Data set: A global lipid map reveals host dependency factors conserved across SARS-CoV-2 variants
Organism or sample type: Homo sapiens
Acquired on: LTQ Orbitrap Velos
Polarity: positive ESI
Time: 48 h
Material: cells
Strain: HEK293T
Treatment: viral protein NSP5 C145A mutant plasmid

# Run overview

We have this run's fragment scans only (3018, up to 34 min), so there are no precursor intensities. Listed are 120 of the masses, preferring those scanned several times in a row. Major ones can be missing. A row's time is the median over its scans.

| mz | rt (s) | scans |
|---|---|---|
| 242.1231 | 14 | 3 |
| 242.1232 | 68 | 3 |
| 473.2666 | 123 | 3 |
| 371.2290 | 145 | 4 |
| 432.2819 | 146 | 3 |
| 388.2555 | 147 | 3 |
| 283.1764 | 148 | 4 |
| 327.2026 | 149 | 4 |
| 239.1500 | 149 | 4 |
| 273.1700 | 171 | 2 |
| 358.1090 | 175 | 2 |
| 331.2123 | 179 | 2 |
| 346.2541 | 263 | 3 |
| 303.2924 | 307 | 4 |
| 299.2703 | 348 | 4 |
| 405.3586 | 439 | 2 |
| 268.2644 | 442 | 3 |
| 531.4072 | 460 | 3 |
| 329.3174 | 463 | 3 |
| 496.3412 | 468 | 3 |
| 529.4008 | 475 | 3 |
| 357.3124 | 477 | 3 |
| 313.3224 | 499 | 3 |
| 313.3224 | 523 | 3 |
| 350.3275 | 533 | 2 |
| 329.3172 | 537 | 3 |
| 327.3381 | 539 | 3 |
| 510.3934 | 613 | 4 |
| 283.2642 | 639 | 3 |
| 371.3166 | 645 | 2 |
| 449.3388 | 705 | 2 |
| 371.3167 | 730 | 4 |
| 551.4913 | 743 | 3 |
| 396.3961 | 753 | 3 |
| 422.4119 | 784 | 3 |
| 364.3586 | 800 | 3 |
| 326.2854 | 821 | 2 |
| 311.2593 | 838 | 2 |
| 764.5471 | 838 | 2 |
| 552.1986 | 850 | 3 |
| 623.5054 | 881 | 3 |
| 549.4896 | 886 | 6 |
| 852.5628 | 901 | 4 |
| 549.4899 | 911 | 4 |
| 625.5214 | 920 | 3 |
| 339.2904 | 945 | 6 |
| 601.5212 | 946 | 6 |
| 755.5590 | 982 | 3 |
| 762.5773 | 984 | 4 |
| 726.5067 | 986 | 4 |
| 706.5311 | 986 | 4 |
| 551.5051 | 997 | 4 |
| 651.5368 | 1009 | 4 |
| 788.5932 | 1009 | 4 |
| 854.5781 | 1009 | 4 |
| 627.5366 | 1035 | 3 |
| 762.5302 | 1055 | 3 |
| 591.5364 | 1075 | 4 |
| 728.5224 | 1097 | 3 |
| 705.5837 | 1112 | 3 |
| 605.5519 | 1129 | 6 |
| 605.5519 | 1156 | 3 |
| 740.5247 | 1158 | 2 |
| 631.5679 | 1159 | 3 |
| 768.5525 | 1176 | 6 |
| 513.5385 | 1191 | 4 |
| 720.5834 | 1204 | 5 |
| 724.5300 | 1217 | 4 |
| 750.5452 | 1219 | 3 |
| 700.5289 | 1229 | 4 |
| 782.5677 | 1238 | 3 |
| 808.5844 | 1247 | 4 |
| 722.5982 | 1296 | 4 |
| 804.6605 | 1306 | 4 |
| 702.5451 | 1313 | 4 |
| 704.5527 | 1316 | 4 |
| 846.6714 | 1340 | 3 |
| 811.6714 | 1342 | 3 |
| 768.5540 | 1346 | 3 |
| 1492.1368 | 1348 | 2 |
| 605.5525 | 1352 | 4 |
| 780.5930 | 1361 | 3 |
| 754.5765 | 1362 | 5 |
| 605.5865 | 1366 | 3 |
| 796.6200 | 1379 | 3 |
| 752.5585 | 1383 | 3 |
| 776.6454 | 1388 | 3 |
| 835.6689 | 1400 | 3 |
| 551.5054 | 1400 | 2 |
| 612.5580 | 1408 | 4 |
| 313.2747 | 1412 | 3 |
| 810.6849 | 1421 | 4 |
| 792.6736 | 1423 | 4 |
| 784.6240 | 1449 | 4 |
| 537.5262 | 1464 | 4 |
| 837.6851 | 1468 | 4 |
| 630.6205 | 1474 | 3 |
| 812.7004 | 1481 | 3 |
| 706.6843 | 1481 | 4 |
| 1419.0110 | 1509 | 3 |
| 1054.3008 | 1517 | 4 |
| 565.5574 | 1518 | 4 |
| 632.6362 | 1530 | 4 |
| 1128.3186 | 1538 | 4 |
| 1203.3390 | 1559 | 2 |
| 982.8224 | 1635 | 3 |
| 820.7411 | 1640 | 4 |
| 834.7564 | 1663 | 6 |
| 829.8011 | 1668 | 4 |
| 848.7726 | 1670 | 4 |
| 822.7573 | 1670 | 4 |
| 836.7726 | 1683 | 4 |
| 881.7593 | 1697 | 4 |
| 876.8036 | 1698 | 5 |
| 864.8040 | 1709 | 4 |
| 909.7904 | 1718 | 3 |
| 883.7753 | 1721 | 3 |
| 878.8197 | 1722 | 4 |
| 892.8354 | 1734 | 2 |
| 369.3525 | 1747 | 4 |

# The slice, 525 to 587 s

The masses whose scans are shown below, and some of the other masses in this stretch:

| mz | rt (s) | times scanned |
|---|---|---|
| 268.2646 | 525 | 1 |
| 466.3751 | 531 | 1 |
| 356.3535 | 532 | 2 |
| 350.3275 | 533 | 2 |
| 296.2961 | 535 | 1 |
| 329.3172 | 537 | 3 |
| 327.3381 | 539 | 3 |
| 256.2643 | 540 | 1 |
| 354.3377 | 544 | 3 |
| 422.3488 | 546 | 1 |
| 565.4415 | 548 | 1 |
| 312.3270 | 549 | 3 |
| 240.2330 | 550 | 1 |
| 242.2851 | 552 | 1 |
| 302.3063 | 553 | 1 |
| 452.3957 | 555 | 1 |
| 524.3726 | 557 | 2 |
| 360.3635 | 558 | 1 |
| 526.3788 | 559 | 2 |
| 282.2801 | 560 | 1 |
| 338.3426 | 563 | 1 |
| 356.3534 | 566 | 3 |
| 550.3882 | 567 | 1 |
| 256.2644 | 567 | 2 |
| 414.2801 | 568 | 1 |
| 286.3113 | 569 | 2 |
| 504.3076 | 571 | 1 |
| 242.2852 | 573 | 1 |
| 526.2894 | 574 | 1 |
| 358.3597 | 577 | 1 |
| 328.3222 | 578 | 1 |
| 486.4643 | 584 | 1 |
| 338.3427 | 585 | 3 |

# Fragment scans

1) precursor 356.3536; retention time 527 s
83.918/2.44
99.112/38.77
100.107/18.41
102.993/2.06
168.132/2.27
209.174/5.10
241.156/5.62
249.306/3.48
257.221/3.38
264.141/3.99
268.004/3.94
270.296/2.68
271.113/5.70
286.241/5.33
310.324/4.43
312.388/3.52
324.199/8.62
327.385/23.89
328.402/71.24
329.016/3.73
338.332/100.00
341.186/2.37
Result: Ion formula probably C22H46NO2+. Some main peaks are unassigned, so the spectrum may be mixed.

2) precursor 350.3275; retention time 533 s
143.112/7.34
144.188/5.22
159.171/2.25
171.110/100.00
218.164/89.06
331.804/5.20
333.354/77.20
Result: Ion formula probably C19H44NO4+. This ion alone may not settle the call. Some main peaks are unassigned, so the spectrum may be mixed.

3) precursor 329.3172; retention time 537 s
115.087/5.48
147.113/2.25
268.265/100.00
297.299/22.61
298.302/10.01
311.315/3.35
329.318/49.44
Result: Ion formula probably C19H41N2O2+. This scan alone may not settle the call.
Peaks:
- 329.318: C19H41N2O2+ (precursor)
- 268.265: C17H34NO+ (loss of C2H7NO)
- 115.087: C5H11N2O+

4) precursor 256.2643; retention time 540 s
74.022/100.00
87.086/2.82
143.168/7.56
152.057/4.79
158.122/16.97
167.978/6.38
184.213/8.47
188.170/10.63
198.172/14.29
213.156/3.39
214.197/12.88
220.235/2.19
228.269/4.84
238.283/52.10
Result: Ion formula probably C16H34NO+. Some main peaks are unassigned, so the spectrum may be mixed.

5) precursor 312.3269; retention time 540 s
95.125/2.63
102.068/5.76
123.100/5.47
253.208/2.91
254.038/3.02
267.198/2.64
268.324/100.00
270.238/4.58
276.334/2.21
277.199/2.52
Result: The ion is C20H42NO+. This ion alone may not settle the call. Some main peaks are unassigned, so the spectrum may be mixed.

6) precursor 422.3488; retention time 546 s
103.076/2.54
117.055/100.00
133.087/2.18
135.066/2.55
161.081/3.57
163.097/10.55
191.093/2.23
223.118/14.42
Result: Tentatively methyl 2-[2-[2-(2-tridecoxyethoxy)ethoxy]ethoxy]acetate, CCCCCCCCCCCCCOCCOCCOCCOCC(=O)OC or a related isomer (C22H44O6, [M+NH4]+).
Peaks:
- 223.118: C9H19O6+
- 163.097: C7H15O4+
- 117.055: C5H9O3+

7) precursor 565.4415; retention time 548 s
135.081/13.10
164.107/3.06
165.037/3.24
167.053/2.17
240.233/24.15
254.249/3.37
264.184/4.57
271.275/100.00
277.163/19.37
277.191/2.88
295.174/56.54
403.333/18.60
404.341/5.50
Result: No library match. Tentative formulas, best first: C33H61N2O3S+, score 0.15. Fragments with one fitting formula: 135.081 C9H11O+.

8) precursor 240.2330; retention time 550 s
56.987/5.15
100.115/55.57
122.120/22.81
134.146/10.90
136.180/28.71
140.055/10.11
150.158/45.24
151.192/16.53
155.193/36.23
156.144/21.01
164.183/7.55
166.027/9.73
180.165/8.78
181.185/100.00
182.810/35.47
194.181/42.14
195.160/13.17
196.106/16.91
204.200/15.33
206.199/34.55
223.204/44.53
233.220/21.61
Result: Ion formula probably C15H30NO+. Possibly formed in the source. Some main peaks are unassigned, so the spectrum may be mixed.

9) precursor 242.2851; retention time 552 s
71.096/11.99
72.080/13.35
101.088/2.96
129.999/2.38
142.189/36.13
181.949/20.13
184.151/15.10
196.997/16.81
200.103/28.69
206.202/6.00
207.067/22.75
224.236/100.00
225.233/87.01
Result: Ion formula probably C16H36N+. Some main peaks are unassigned, so the spectrum may be mixed.

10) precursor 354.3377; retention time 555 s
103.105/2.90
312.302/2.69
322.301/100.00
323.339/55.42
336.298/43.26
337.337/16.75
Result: Ion formula probably C22H44NO2+. Some main peaks are unassigned, so the spectrum may be mixed.

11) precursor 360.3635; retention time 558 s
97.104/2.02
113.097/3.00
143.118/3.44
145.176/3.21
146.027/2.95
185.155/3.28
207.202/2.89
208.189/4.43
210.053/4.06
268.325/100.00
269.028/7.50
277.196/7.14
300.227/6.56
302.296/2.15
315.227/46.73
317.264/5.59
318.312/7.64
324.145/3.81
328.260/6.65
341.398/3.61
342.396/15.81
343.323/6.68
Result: Ion formula probably C25H46N+. Some main peaks are unassigned, so the spectrum may be mixed.

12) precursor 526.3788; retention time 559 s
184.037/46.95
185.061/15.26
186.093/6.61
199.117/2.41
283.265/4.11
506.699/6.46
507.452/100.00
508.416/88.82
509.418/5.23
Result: Ion formula probably C26H55NO7P+. The selected precursor is its M+2 isotope peak.

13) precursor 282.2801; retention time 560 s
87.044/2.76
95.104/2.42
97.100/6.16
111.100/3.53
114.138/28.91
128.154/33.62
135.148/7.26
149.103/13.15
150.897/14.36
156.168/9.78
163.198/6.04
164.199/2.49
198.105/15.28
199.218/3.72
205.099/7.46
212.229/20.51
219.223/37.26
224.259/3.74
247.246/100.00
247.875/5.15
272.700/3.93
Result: Ion formula probably C18H36NO+. This scan alone may not settle the call.

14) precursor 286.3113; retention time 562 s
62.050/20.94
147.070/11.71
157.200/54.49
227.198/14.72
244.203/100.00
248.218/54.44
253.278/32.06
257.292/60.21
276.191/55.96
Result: Ion formula probably C18H40NO+. Some main peaks are unassigned, so the spectrum may be mixed.

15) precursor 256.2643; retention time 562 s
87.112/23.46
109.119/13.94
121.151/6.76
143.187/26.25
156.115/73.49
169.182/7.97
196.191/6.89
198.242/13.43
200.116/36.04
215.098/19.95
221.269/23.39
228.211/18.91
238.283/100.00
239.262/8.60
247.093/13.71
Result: The ion is C16H34NO+. This scan alone may not settle the call. Some main peaks are unassigned, so the spectrum may be mixed.

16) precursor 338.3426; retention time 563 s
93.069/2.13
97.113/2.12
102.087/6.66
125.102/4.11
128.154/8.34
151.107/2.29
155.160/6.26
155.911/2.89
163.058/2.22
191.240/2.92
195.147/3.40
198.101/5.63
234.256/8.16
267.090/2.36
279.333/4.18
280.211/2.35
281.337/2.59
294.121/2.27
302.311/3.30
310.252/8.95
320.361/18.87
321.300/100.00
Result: Ion formula probably C22H44NO+. This ion alone may not settle the call.

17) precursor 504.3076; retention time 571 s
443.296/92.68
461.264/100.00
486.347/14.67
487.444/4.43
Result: Ion formula probably C23H48NNaO7P+. This scan alone may not settle the call.

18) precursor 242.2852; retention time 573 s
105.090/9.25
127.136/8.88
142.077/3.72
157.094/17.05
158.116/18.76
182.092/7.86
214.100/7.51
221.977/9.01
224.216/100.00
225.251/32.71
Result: Ion formula probably C16H36N+. Some main peaks are unassigned, so the spectrum may be mixed.

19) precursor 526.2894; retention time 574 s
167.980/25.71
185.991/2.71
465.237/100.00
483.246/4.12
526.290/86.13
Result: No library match. Tentative formulas, best first: C24H50NO5P2S+, score 0.15.

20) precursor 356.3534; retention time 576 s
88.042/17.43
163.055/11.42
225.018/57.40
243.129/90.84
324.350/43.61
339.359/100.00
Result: The ion is C22H46NO2+. Some main peaks are unassigned, so the spectrum may be mixed.

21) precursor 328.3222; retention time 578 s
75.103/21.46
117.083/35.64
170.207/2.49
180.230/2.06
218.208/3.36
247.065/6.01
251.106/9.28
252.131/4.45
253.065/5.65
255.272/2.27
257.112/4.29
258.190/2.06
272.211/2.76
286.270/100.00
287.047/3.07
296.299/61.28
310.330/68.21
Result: Ion formula probably C20H42NO2+. Some main peaks are unassigned, so the spectrum may be mixed.

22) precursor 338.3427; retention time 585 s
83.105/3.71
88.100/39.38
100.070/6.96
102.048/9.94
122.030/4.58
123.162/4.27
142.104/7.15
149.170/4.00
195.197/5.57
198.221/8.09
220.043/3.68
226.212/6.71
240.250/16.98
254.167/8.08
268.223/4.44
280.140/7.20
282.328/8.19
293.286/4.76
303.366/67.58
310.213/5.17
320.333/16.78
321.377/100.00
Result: Ion formula probably C22H44NO+. Some main peaks are unassigned, so the spectrum may be mixed.

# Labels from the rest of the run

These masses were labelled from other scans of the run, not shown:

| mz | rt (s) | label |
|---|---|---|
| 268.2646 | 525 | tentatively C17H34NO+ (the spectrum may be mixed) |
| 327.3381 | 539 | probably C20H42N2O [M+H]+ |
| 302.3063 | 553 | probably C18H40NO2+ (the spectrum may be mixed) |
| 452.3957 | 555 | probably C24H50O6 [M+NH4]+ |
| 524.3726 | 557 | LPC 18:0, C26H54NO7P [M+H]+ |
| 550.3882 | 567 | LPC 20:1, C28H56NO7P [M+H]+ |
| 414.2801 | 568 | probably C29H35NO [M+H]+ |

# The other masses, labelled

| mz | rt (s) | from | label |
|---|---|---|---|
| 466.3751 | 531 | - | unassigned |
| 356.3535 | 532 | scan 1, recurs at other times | tentatively C22H46NO2+ (the spectrum may be mixed) (perhaps background, or a peak's tail) |
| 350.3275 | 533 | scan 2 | tentatively C19H44NO4+ (the spectrum may be mixed) |
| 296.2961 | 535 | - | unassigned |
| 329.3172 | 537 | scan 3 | tentatively C19H41N2O2+ |
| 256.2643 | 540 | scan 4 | tentatively C16H34NO+ (the spectrum may be mixed) |
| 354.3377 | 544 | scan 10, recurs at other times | tentatively C22H44NO2+ (the spectrum may be mixed) (perhaps background, or a peak's tail) |
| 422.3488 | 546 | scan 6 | tentatively methyl 2-[2-[2-(2-tridecoxyethoxy)ethoxy]ethoxy]acetate or an isomer, C22H44O6 [M+NH4]+, usually a lab contaminant |
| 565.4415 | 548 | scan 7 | unassigned |
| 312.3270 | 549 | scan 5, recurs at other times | probably C20H42NO+ (the spectrum may be mixed) (perhaps background, or a peak's tail) |
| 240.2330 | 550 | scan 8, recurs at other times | tentatively C15H30NO+ (the spectrum may be mixed) (perhaps background, or a peak's tail) |
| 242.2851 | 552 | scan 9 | tentatively C16H36N+ (the spectrum may be mixed) |
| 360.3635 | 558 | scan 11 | tentatively C25H46N+ (the spectrum may be mixed) |
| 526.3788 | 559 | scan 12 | perhaps an isotope peak of C26H55NO7P+ |
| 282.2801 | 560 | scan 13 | tentatively C18H36NO+ |
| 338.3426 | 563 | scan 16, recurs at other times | tentatively C22H44NO+ (perhaps background, or a peak's tail) |
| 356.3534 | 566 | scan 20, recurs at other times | probably C22H46NO2+ (the spectrum may be mixed) (perhaps background, or a peak's tail) |
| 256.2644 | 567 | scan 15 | probably C16H34NO+ (the spectrum may be mixed) |
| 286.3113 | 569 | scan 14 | tentatively C18H40NO+ (the spectrum may be mixed) |
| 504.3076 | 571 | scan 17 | tentatively C23H48NNaO7P+ |
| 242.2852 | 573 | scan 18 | tentatively C16H36N+ (the spectrum may be mixed) |
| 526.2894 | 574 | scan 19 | unassigned |
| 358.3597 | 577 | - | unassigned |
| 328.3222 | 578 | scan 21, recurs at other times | tentatively C20H42NO2+ (the spectrum may be mixed) (perhaps background, or a peak's tail) |
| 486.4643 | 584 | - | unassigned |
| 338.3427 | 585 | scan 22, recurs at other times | tentatively C22H44NO+ (the spectrum may be mixed) (perhaps background, or a peak's tail) |